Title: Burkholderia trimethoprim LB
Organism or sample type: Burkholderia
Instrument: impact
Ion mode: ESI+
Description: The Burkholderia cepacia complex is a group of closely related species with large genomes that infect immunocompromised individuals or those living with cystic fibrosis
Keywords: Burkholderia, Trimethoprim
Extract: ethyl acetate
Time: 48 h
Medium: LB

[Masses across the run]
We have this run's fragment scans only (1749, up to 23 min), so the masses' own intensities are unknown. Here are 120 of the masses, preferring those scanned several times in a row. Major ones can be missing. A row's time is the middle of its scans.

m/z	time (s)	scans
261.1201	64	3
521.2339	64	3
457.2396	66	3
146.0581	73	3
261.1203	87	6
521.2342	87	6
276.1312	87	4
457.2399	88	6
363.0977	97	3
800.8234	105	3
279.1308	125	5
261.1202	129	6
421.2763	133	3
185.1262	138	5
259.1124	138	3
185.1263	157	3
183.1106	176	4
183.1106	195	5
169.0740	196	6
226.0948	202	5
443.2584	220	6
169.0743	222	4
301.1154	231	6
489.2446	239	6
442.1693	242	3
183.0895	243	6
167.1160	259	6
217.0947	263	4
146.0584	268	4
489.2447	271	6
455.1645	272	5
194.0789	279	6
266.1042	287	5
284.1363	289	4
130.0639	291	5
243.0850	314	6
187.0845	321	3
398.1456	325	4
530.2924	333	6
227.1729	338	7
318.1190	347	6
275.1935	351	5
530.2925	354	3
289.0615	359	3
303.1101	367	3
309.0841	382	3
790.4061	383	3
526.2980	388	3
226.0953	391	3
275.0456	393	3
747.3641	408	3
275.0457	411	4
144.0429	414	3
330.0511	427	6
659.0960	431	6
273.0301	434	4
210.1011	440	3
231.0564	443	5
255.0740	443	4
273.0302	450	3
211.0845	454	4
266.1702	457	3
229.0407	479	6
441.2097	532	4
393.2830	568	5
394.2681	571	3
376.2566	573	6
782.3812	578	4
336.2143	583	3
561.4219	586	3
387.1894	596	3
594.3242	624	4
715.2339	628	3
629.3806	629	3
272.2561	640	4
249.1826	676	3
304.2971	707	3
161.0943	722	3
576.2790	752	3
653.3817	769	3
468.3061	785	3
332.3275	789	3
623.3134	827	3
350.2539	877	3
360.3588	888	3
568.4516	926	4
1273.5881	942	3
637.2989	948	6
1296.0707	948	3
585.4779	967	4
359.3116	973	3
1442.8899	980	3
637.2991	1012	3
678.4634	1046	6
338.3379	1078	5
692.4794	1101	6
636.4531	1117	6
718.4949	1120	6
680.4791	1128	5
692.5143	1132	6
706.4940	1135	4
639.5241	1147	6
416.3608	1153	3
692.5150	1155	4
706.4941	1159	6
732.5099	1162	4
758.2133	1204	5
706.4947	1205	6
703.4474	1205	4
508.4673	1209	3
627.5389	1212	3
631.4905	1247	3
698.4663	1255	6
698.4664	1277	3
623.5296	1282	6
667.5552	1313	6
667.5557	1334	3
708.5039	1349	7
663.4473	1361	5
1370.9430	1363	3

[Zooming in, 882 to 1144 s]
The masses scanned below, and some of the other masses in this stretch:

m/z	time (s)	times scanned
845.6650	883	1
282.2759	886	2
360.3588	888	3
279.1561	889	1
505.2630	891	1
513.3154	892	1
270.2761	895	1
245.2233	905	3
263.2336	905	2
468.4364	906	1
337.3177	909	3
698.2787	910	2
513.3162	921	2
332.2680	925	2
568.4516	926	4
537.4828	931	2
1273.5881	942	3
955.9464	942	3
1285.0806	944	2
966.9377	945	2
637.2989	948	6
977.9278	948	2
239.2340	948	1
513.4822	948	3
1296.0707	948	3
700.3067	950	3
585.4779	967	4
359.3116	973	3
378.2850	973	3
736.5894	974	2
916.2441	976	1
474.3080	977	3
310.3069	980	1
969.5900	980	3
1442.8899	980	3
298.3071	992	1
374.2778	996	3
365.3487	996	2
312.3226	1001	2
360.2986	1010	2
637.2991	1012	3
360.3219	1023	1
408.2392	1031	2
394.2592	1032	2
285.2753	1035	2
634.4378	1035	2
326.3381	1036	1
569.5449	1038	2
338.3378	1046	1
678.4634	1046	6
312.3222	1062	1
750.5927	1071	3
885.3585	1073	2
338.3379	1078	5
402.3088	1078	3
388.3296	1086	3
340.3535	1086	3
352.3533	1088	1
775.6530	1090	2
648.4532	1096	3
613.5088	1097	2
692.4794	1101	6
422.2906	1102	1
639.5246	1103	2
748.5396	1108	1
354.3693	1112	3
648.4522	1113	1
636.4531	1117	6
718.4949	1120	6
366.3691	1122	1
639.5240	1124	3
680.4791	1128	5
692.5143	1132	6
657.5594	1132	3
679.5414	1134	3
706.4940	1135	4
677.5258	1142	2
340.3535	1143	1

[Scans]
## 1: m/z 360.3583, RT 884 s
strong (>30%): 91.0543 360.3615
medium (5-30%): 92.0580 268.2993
Tentatively Cetalkonium, CCCCCCCCCCCCCCCC[N+](C)(C)Cc1ccccc1 or a related isomer (C25H46N, [M]+). Likely class: Benzene and substituted derivatives.
Annotated peaks: 360.3615 precursor | 268.2993 C18H38N+ | 91.0543 C7H7+

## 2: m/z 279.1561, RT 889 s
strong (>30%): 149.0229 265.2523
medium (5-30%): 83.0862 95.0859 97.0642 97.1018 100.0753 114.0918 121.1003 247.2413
Likely formula C16H22O4 ([M+H]+, ion C16H23O4+). Likely class: Benzene and substituted derivatives.
Annotated peaks: 149.0229 C8H5O3+ | 121.1003 C9H13+ | 97.1018 C7H13+ | 97.0642 C6H9O+ | 95.0859 C7H11+ | 83.0862 C6H11+

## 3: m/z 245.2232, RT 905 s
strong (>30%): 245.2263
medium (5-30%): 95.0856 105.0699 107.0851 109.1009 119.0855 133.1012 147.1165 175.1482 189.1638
Mass differences fit C4H8 to 189.1638. Fragments with one fitting formula: 109.1009 C8H13+, 95.0856 C7H11+. No confident formula. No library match.

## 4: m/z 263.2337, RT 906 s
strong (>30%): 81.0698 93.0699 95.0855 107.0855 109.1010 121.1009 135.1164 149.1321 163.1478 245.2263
A weak lead: FA 18:2, C18H32O2, [M+H-H2O]+.
Annotated peaks: 245.2263 C18H29+ | 163.1478 C12H19+ | 149.1321 C11H17+ | 135.1164 C10H15+ | 121.1009 C9H13+ | 109.1010 C8H13+ | 107.0855 C8H11+ | 95.0855 C7H11+ | 93.0699 C7H9+ | 81.0698 C6H9+

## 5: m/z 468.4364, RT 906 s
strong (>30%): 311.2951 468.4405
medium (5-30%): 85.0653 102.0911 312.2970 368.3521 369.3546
Tentatively CCCCCCCCCCCCCCCCCC(=O)OCCN1C(C)(C)CC(O)CC1(C)C or a related isomer (C29H57NO3, [M+H]+). Likely class: Fatty Acyls.
Annotated peaks: 468.4405 precursor | 368.3521 C23H46NO2+ | 311.2951 C20H39O2+ | 102.0911 C5H12NO+ | 85.0653 C5H9O+

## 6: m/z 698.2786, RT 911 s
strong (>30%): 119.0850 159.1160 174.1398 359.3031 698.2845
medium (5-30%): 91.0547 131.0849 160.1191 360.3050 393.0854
Fragments with one fitting formula: 159.1160 C12H15+, 131.0849 C10H11+, 119.0850 C9H11+, 91.0547 C7H7+. No confident formula. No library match.

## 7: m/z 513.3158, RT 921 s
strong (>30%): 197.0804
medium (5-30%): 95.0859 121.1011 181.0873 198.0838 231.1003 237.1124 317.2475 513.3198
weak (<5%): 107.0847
Fragments with one fitting formula: 121.1011 C9H13+, 95.0859 C7H11+. No confident formula. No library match.

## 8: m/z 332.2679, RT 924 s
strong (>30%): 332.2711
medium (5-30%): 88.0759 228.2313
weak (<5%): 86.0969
Likely formula C19H38ClNO ([M+H]+, ion C19H39ClNO+). This scan alone may not settle the call.
Annotated peaks: 332.2711 precursor | 228.2313 C14H30NO+ | 88.0759 C4H10NO+ | 86.0969 C5H12N+

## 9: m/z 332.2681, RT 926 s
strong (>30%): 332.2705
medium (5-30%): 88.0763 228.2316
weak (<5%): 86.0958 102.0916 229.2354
Tentatively N-(3-chloropropyl)hexadecanamide, CCCCCCCCCCCCCCCC(=O)NCCCCl or a related isomer (C19H38ClNO, [M+H]+).
Annotated peaks: 332.2705 precursor | 228.2316 C14H30NO+ | 102.0916 C5H12NO+ | 88.0763 C4H10NO+ | 86.0958 C5H12N+

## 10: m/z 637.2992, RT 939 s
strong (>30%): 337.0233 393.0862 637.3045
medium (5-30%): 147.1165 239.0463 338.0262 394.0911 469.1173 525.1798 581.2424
Best ion formula, uncertain: C33H51O8P2+.
Possible structures for C33H50O8P2 [M+H]+ (probability): CC(C)(C)c1ccc(OP2(=O)OCC3(CO2)COP(=O)(Oc2ccc(C(C)(C)C)cc2C(C)(C)C)OC3)c(C(C)(C)C)c1 (0.47) | none of these (0.53)
Annotated peaks: 637.3045 precursor | 581.2424 C29H43O8P2+ | 525.1798 C25H35O8P2+ | 469.1173 C21H27O8P2+ | 393.0862 C15H23O8P2+ | 337.0233 C11H15O8P2+ | 239.0463 C11H12O4P+ | 147.1165 C11H15+

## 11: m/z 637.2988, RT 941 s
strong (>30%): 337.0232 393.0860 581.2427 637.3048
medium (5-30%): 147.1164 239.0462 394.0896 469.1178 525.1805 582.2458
Best ion formula, uncertain: C33H51O8P2+.
Possible structures for C33H50O8P2 [M+H]+ (probability): CC(C)(C)c1ccc(OP2(=O)OCC3(CO2)COP(=O)(Oc2ccc(C(C)(C)C)cc2C(C)(C)C)OC3)c(C(C)(C)C)c1 (0.47) | none of these (0.53)
Annotated peaks: 637.3048 precursor | 581.2427 C29H43O8P2+ | 525.1805 C25H35O8P2+ | 469.1178 C21H27O8P2+ | 393.0860 C15H23O8P2+ | 337.0232 C11H15O8P2+ | 239.0462 C11H12O4P+ | 147.1164 C11H15+

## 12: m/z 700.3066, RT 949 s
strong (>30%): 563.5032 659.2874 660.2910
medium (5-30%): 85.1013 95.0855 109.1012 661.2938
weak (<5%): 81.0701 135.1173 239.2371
Fragments with one fitting formula: 109.1012 C8H13+, 95.0855 C7H11+, 85.1013 C6H13+. No confident formula. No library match.

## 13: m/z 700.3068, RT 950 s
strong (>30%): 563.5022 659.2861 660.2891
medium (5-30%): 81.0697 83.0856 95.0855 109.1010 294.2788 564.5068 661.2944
Fragments with one fitting formula: 109.1010 C8H13+, 95.0855 C7H11+, 83.0856 C6H11+, 81.0697 C6H9+. No confident formula. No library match.

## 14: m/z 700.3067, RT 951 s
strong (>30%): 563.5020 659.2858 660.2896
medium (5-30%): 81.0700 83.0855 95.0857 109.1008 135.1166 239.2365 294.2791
Fragments with one fitting formula: 135.1166 C10H15+, 109.1008 C8H13+, 95.0857 C7H11+, 83.0855 C6H11+, 81.0700 C6H9+. No confident formula. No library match.

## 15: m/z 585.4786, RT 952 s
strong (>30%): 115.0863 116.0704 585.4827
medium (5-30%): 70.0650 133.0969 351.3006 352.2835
Best ion formula, uncertain: C33H65N2O6+. Likely class: Carboxylic acids and derivatives.
Annotated peaks: 585.4827 precursor | 352.2835 C21H38NO3+ | 351.3006 C21H39N2O2+ | 133.0969 C5H13N2O2+ | 116.0704 C5H10NO2+ | 115.0863 C5H11N2O+ | 70.0650 C4H8N+

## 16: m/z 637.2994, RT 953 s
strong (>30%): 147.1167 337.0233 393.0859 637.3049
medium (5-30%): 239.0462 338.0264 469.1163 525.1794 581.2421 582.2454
Likely formula C33H50O8P2 ([M+H]+, ion C33H51O8P2+). Likely class: Organic phosphoric acids and derivatives.
Possible structures for C33H50O8P2 [M+H]+ (probability): CC(C)(C)c1ccc(OP2(=O)OCC3(CO2)COP(=O)(Oc2ccc(C(C)(C)C)cc2C(C)(C)C)OC3)c(C(C)(C)C)c1 (0.48) | none of these (0.52)
Annotated peaks: 637.3049 precursor | 581.2421 C29H43O8P2+ | 525.1794 C25H35O8P2+ | 469.1163 C21H27O8P2+ | 393.0859 C15H23O8P2+ | 337.0233 C11H15O8P2+ | 239.0462 C11H12O4P+ | 147.1167 C11H15+

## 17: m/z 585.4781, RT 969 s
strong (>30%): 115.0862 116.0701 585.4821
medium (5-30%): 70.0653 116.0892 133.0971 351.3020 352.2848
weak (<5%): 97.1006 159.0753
Best ion formula, uncertain: C33H65N2O6+. Likely class: Carboxylic acids and derivatives.
Annotated peaks: 585.4821 precursor | 352.2848 C21H38NO3+ | 351.3020 C21H39N2O2+ | 133.0971 C5H13N2O2+ | 116.0701 C5H10NO2+ | 115.0862 C5H11N2O+ | 70.0653 C4H8N+

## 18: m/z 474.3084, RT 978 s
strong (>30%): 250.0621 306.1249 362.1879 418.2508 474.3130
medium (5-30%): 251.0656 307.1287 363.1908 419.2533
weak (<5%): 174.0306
Best ion formula, uncertain: C28H45NO3P+. Likely class: Benzene and substituted derivatives.
Possible structures for C28H44NO3P [M+H]+ (probability): CC(C)(C)c1ccc(OP(N)(=O)Oc2ccc(C(C)(C)C)cc2C(C)(C)C)c(C(C)(C)C)c1 (in silico) (0.18) | none of these (0.82)
Annotated peaks: 474.3130 precursor | 418.2508 C24H37NO3P+ | 362.1879 C20H29NO3P+ | 306.1249 C16H21NO3P+ | 250.0621 C12H13NO3P+ | 174.0306 C6H9NO3P+

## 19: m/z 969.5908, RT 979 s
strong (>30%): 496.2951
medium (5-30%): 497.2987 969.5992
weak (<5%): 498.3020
Best ion formula, uncertain: C56H88N2NaO6P2+. Likely class: Benzene and substituted derivatives. This ion alone may not settle the call.

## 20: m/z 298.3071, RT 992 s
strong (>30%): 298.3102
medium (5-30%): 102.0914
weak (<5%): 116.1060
Likely formula C19H39NO ([M+H]+, ion C19H40NO+). Likely class: Fatty Acyls.
Annotated peaks: 298.3102 precursor | 116.1060 C6H14NO+ | 102.0914 C5H12NO+

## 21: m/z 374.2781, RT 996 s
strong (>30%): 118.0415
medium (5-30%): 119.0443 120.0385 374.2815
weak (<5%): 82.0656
Ranked ion formulas (unconfirmed): C20H41NO3P+, score 0.12. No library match.

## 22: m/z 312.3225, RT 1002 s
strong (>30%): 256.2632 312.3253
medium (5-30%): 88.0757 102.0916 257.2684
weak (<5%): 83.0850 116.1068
Likely formula C20H41NO ([M+H]+, ion C20H42NO+).
Possible structures for C20H41NO [M+H]+ (probability): Palmitamide, N-isobutyl-, CCCCCCCCCCCCCCCC(=O)NCC(C)C (0.09) | N-butylhexadecanamide, CCCCCCCCCCCCCCCC(=O)NCCCC (0.08) | none of these (0.83)
Annotated peaks: 312.3253 precursor | 256.2632 C16H34NO+ | 116.1068 C6H14NO+ | 102.0916 C5H12NO+ | 88.0757 C4H10NO+ | 83.0850 C6H11+

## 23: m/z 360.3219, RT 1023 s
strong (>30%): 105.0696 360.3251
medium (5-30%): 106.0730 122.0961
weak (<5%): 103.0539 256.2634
[M+H]+ of C24H41NO; probably C16 0 N-Acyl 2-phenylethylamine, CCCCCCCCCCCCCCCC(=O)NCCc1ccccc1 or a near isomer. Likely class: Fatty Acyls.
Annotated peaks: 360.3251 precursor | 122.0961 C8H12N+ | 105.0696 C8H9+

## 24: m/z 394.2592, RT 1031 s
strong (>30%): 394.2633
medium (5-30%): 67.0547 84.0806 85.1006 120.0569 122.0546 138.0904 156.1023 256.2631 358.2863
Mass differences fit HCl to 358.2863. Fragments with one fitting formula: 156.1023 C8H14NO2+, 85.1006 C6H13+, 84.0806 C5H10N+, 67.0547 C5H7+. Possible markers: 84.0806 (lysine or pipecolate immonium). No confident formula. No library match.

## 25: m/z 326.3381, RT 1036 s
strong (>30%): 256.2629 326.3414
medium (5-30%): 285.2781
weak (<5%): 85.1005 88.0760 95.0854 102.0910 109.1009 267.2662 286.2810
Tentatively amylamine-C16:0, CCCCCCCCCCCCCCCC(=O)NCCCCC or a related isomer (C21H43NO, [M+H]+). This scan alone may not settle the call.
Annotated peaks: 326.3414 precursor | 256.2629 C16H34NO+ | 109.1009 C8H13+ | 102.0910 C5H12NO+ | 95.0854 C7H11+ | 88.0760 C4H10NO+ | 85.1005 C6H13+

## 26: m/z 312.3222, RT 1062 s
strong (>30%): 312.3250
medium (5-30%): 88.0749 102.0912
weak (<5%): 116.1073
Likely formula C20H41NO ([M+H]+, ion C20H42NO+).
Possible structures for C20H41NO [M+H]+ (probability): 4-hexadecylmorpholine, CCCCCCCCCCCCCCCCN1CCOCC1 (0.38) | Icosanamide, CCCCCCCCCCCCCCCCCCCC(N)=O (0.06) | N-octadecylacetamide, CCCCCCCCCCCCCCCCCCNC(C)=O (0.05) | N-hexadecylbutanamide, CCCCCCCCCCCCCCCCNC(=O)CCC (0.04) | none of these (0.47)
Annotated peaks: 312.3250 precursor | 116.1073 C6H14NO+ | 102.0912 C5H12NO+ | 88.0749 C4H10NO+

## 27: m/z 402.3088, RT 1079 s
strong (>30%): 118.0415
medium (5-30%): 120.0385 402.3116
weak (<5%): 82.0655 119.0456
Ranked ion formulas (unconfirmed): C24H40N3O2+, score 0.09. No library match.

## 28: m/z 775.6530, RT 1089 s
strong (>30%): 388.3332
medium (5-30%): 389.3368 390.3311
Likely formula C23H46ClNO ([2M+H]+, ion C46H93Cl2N2O2+). This ion alone may not settle the call.
Annotated peaks: 388.3332 C23H47ClNO+

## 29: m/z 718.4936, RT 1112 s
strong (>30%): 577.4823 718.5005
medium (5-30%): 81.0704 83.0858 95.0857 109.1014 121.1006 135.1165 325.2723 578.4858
Best ion formula, uncertain: C38H73NO9P+.
Annotated peaks: 718.5005 precursor | 577.4823 C36H65O5+ | 325.2723 C20H37O3+ | 135.1165 C10H15+ | 121.1006 C9H13+ | 109.1014 C8H13+ | 95.0857 C7H11+ | 83.0858 C6H11+ | 81.0704 C6H9+

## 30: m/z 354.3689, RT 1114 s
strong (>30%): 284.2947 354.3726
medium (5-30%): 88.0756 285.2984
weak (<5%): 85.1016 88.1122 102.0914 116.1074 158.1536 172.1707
Likely formula C23H47NO ([M+H]+, ion C23H48NO+). Likely class: Fatty Acyls.
Annotated peaks: 354.3726 precursor | 284.2947 C18H38NO+ | 158.1536 C9H20NO+ | 116.1074 C6H14NO+ | 102.0914 C5H12NO+ | 88.1122 C5H14N+ | 88.0756 C4H10NO+

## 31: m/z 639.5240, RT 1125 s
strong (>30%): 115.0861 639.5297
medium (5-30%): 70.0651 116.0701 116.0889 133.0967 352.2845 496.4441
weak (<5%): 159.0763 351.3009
Likely formula C37H70N2O6 ([M+H]+, ion C37H71N2O6+). Likely class: Carboxylic acids and derivatives.
Annotated peaks: 639.5297 precursor | 352.2845 C21H38NO3+ | 351.3009 C21H39N2O2+ | 133.0967 C5H13N2O2+ | 116.0701 C5H10NO2+ | 115.0861 C5H11N2O+ | 70.0651 C4H8N+

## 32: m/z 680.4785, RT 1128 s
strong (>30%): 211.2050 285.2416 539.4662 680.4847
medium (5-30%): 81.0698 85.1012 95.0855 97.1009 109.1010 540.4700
A weak lead: PE 30:0;O, C35H70NO9P, [M+H]+.
Annotated peaks: 680.4847 precursor | 539.4662 C33H63O5+ | 285.2416 C17H33O3+ | 211.2050 C14H27O+ | 109.1010 C8H13+ | 97.1009 C7H13+ | 95.0855 C7H11+ | 85.1012 C6H13+ | 81.0698 C6H9+

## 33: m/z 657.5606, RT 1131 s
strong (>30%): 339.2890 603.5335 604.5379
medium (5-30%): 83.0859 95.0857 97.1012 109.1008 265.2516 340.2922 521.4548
Best ion formula, uncertain: C39H77O7+.
Annotated peaks: 603.5335 C39H71O4+ | 339.2890 C21H39O3+ | 265.2516 C18H33O+ | 109.1008 C8H13+ | 97.1012 C7H13+ | 95.0857 C7H11+ | 83.0859 C6H11+

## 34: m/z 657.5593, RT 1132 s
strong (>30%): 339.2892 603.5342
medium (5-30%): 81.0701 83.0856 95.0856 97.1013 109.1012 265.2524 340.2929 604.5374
Best ion formula, uncertain: C39H77O7+.
Annotated peaks: 603.5342 C39H71O4+ | 339.2892 C21H39O3+ | 265.2524 C18H33O+ | 109.1012 C8H13+ | 97.1013 C7H13+ | 95.0856 C7H11+ | 83.0856 C6H11+ | 81.0701 C6H9+

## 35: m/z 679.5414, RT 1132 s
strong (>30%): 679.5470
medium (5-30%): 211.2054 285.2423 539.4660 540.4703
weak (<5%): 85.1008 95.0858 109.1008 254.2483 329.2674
Best ion formula, uncertain: C39H76NaO7+.
Annotated peaks: 679.5470 precursor | 329.2674 C19H37O4+ | 285.2423 C17H33O3+ | 211.2054 C14H27O+ | 109.1008 C8H13+ | 95.0858 C7H11+ | 85.1008 C6H13+

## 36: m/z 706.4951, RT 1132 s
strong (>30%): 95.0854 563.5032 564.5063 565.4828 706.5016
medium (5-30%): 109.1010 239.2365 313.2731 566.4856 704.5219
A weak lead: PE 32:1;O, C37H72NO9P, [M+H]+.
Annotated peaks: 706.5016 precursor | 565.4828 C35H65O5+ | 563.5032 C36H67O4+ | 313.2731 C19H37O3+ | 239.2365 C16H31O+ | 109.1010 C8H13+ | 95.0854 C7H11+

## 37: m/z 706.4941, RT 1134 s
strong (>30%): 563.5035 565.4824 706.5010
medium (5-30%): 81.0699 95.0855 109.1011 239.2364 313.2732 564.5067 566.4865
A weak lead: PE 32:1;O, C37H72NO9P, [M+H]+.
Annotated peaks: 706.5010 precursor | 565.4824 C35H65O5+ | 563.5035 C36H67O4+ | 313.2732 C19H37O3+ | 239.2364 C16H31O+ | 109.1011 C8H13+ | 95.0855 C7H11+ | 81.0699 C6H9+

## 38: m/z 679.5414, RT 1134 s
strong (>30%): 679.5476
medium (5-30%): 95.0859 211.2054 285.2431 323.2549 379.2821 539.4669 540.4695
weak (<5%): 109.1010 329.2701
Best ion formula, uncertain: C39H76NaO7+.
Annotated peaks: 679.5476 precursor | 379.2821 C21H40NaO4+ | 329.2701 C19H37O4+ | 323.2549 C18H36NaO3+ | 285.2431 C17H33O3+ | 211.2054 C14H27O+ | 109.1010 C8H13+ | 95.0859 C7H11+

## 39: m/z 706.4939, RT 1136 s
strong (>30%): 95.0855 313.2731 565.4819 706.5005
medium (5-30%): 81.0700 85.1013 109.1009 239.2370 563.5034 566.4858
Tentatively CCCCCCCCCCCCCCCC(=O)NCCOP(=O)(O)OCC(COC(=O)CCCCC)OC(=O)CCCCCCCCC or a related isomer (C37H72NO9P, [M+H]+). Likely class: Glycerophospholipids.
Annotated peaks: 706.5005 precursor | 565.4819 C35H65O5+ | 563.5034 C36H67O4+ | 313.2731 C19H37O3+ | 239.2370 C16H31O+ | 109.1009 C8H13+ | 95.0855 C7H11+ | 85.1013 C6H13+ | 81.0700 C6H9+

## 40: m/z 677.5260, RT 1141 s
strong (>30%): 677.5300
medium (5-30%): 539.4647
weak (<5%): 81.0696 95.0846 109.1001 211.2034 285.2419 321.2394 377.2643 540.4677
Fragments with one fitting formula: 81.0696 C6H9+. No confident formula. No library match.

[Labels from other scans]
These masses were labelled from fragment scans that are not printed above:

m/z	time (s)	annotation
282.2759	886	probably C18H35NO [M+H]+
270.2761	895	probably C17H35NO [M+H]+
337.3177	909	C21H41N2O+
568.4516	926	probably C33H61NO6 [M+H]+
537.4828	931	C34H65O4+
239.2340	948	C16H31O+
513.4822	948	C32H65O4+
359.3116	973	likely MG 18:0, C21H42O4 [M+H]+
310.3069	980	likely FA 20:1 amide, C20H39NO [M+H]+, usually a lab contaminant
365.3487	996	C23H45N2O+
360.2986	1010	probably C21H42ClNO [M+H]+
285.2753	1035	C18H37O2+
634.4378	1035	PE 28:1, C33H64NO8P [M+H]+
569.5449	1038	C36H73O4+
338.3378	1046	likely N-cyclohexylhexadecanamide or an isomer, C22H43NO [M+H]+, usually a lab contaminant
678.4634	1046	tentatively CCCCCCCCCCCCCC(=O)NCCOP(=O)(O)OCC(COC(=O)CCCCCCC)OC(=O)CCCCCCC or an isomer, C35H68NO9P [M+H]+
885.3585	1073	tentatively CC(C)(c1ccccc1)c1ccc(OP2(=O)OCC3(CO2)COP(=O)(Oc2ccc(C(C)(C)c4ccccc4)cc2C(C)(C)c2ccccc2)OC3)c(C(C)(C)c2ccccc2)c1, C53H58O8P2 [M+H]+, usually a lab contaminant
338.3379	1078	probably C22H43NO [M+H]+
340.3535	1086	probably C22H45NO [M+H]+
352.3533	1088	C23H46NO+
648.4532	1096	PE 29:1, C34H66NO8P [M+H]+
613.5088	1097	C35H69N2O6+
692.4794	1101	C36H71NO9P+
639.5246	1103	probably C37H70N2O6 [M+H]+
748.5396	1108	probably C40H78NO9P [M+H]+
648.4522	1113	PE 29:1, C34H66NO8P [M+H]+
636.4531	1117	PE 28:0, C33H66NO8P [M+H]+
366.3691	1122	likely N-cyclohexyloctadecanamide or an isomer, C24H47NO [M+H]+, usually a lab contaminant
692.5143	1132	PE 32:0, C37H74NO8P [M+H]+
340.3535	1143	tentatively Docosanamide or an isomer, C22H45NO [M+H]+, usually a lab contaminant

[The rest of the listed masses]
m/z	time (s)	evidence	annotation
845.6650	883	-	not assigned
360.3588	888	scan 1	tentatively Cetalkonium or an isomer, C25H46N [M]+, usually a lab contaminant
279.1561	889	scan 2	probably C16H22O4 [M+H]+
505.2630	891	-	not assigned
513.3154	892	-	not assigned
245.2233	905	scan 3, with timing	probably [M+H-2H2O]+ of the molecule that gives 263.2336 (tentatively FA 18:2)
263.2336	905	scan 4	tentatively FA 18:2, C18H32O2 [M+H-H2O]+
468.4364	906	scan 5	tentatively CCCCCCCCCCCCCCCCCC(=O)OCCN1C(C)(C)CC(O)CC1(C)C or an isomer, C29H57NO3 [M+H]+, usually a lab contaminant
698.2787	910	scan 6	not assigned
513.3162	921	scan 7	not assigned
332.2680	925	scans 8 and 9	tentatively N-(3-chloropropyl)hexadecanamide or an isomer, C19H38ClNO [M+H]+
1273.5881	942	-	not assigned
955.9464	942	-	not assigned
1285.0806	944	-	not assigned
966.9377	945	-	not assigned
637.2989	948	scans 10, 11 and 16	probably C33H50O8P2 [M+H]+
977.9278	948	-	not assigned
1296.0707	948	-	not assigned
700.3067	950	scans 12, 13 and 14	not assigned
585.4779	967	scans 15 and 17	tentatively C33H65N2O6+
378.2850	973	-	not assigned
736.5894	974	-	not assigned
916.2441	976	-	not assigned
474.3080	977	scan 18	tentatively C28H45NO3P+
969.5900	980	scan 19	tentatively C56H88N2NaO6P2+
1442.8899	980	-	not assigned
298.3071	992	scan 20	probably C19H39NO [M+H]+
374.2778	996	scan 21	not assigned
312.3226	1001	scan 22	probably C20H41NO [M+H]+
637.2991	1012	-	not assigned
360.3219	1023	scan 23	likely C16 0 N-Acyl 2-phenylethylamine or an isomer, C24H41NO [M+H]+
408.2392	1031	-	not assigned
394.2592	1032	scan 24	not assigned
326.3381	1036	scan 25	tentatively amylamine-C16:0 or an isomer, C21H43NO [M+H]+, usually a lab contaminant
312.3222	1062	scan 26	probably C20H41NO [M+H]+
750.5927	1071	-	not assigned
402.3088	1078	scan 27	not assigned
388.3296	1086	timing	probably [M+H]+ of the molecule that gives 775.6530 (C23H46ClNO)
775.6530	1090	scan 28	probably C23H46ClNO [2M+H]+
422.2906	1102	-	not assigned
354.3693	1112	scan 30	probably C23H47NO [M+H]+
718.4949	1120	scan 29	tentatively C38H73NO9P+
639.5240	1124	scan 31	probably C37H70N2O6 [M+H]+
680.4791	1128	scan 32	tentatively PE 30:0;O, C35H70NO9P [M+H]+
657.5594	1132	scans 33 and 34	tentatively C39H77O7+
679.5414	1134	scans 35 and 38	tentatively C39H76NaO7+
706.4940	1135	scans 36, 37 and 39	tentatively PE 32:1;O, C37H72NO9P [M+H]+
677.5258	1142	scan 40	not assigned

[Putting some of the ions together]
- At 905 s, 2 masses probably come from one molecule, tentatively FA 18:2 (C18H32O2): 263.2336 [M+H-H2O]+ and 245.2233 [M+H-2H2O]+.
- At 1090 s, 2 masses probably come from one molecule, C23H46ClNO: 775.6530 [2M+H]+ and 388.3296 [M+H]+.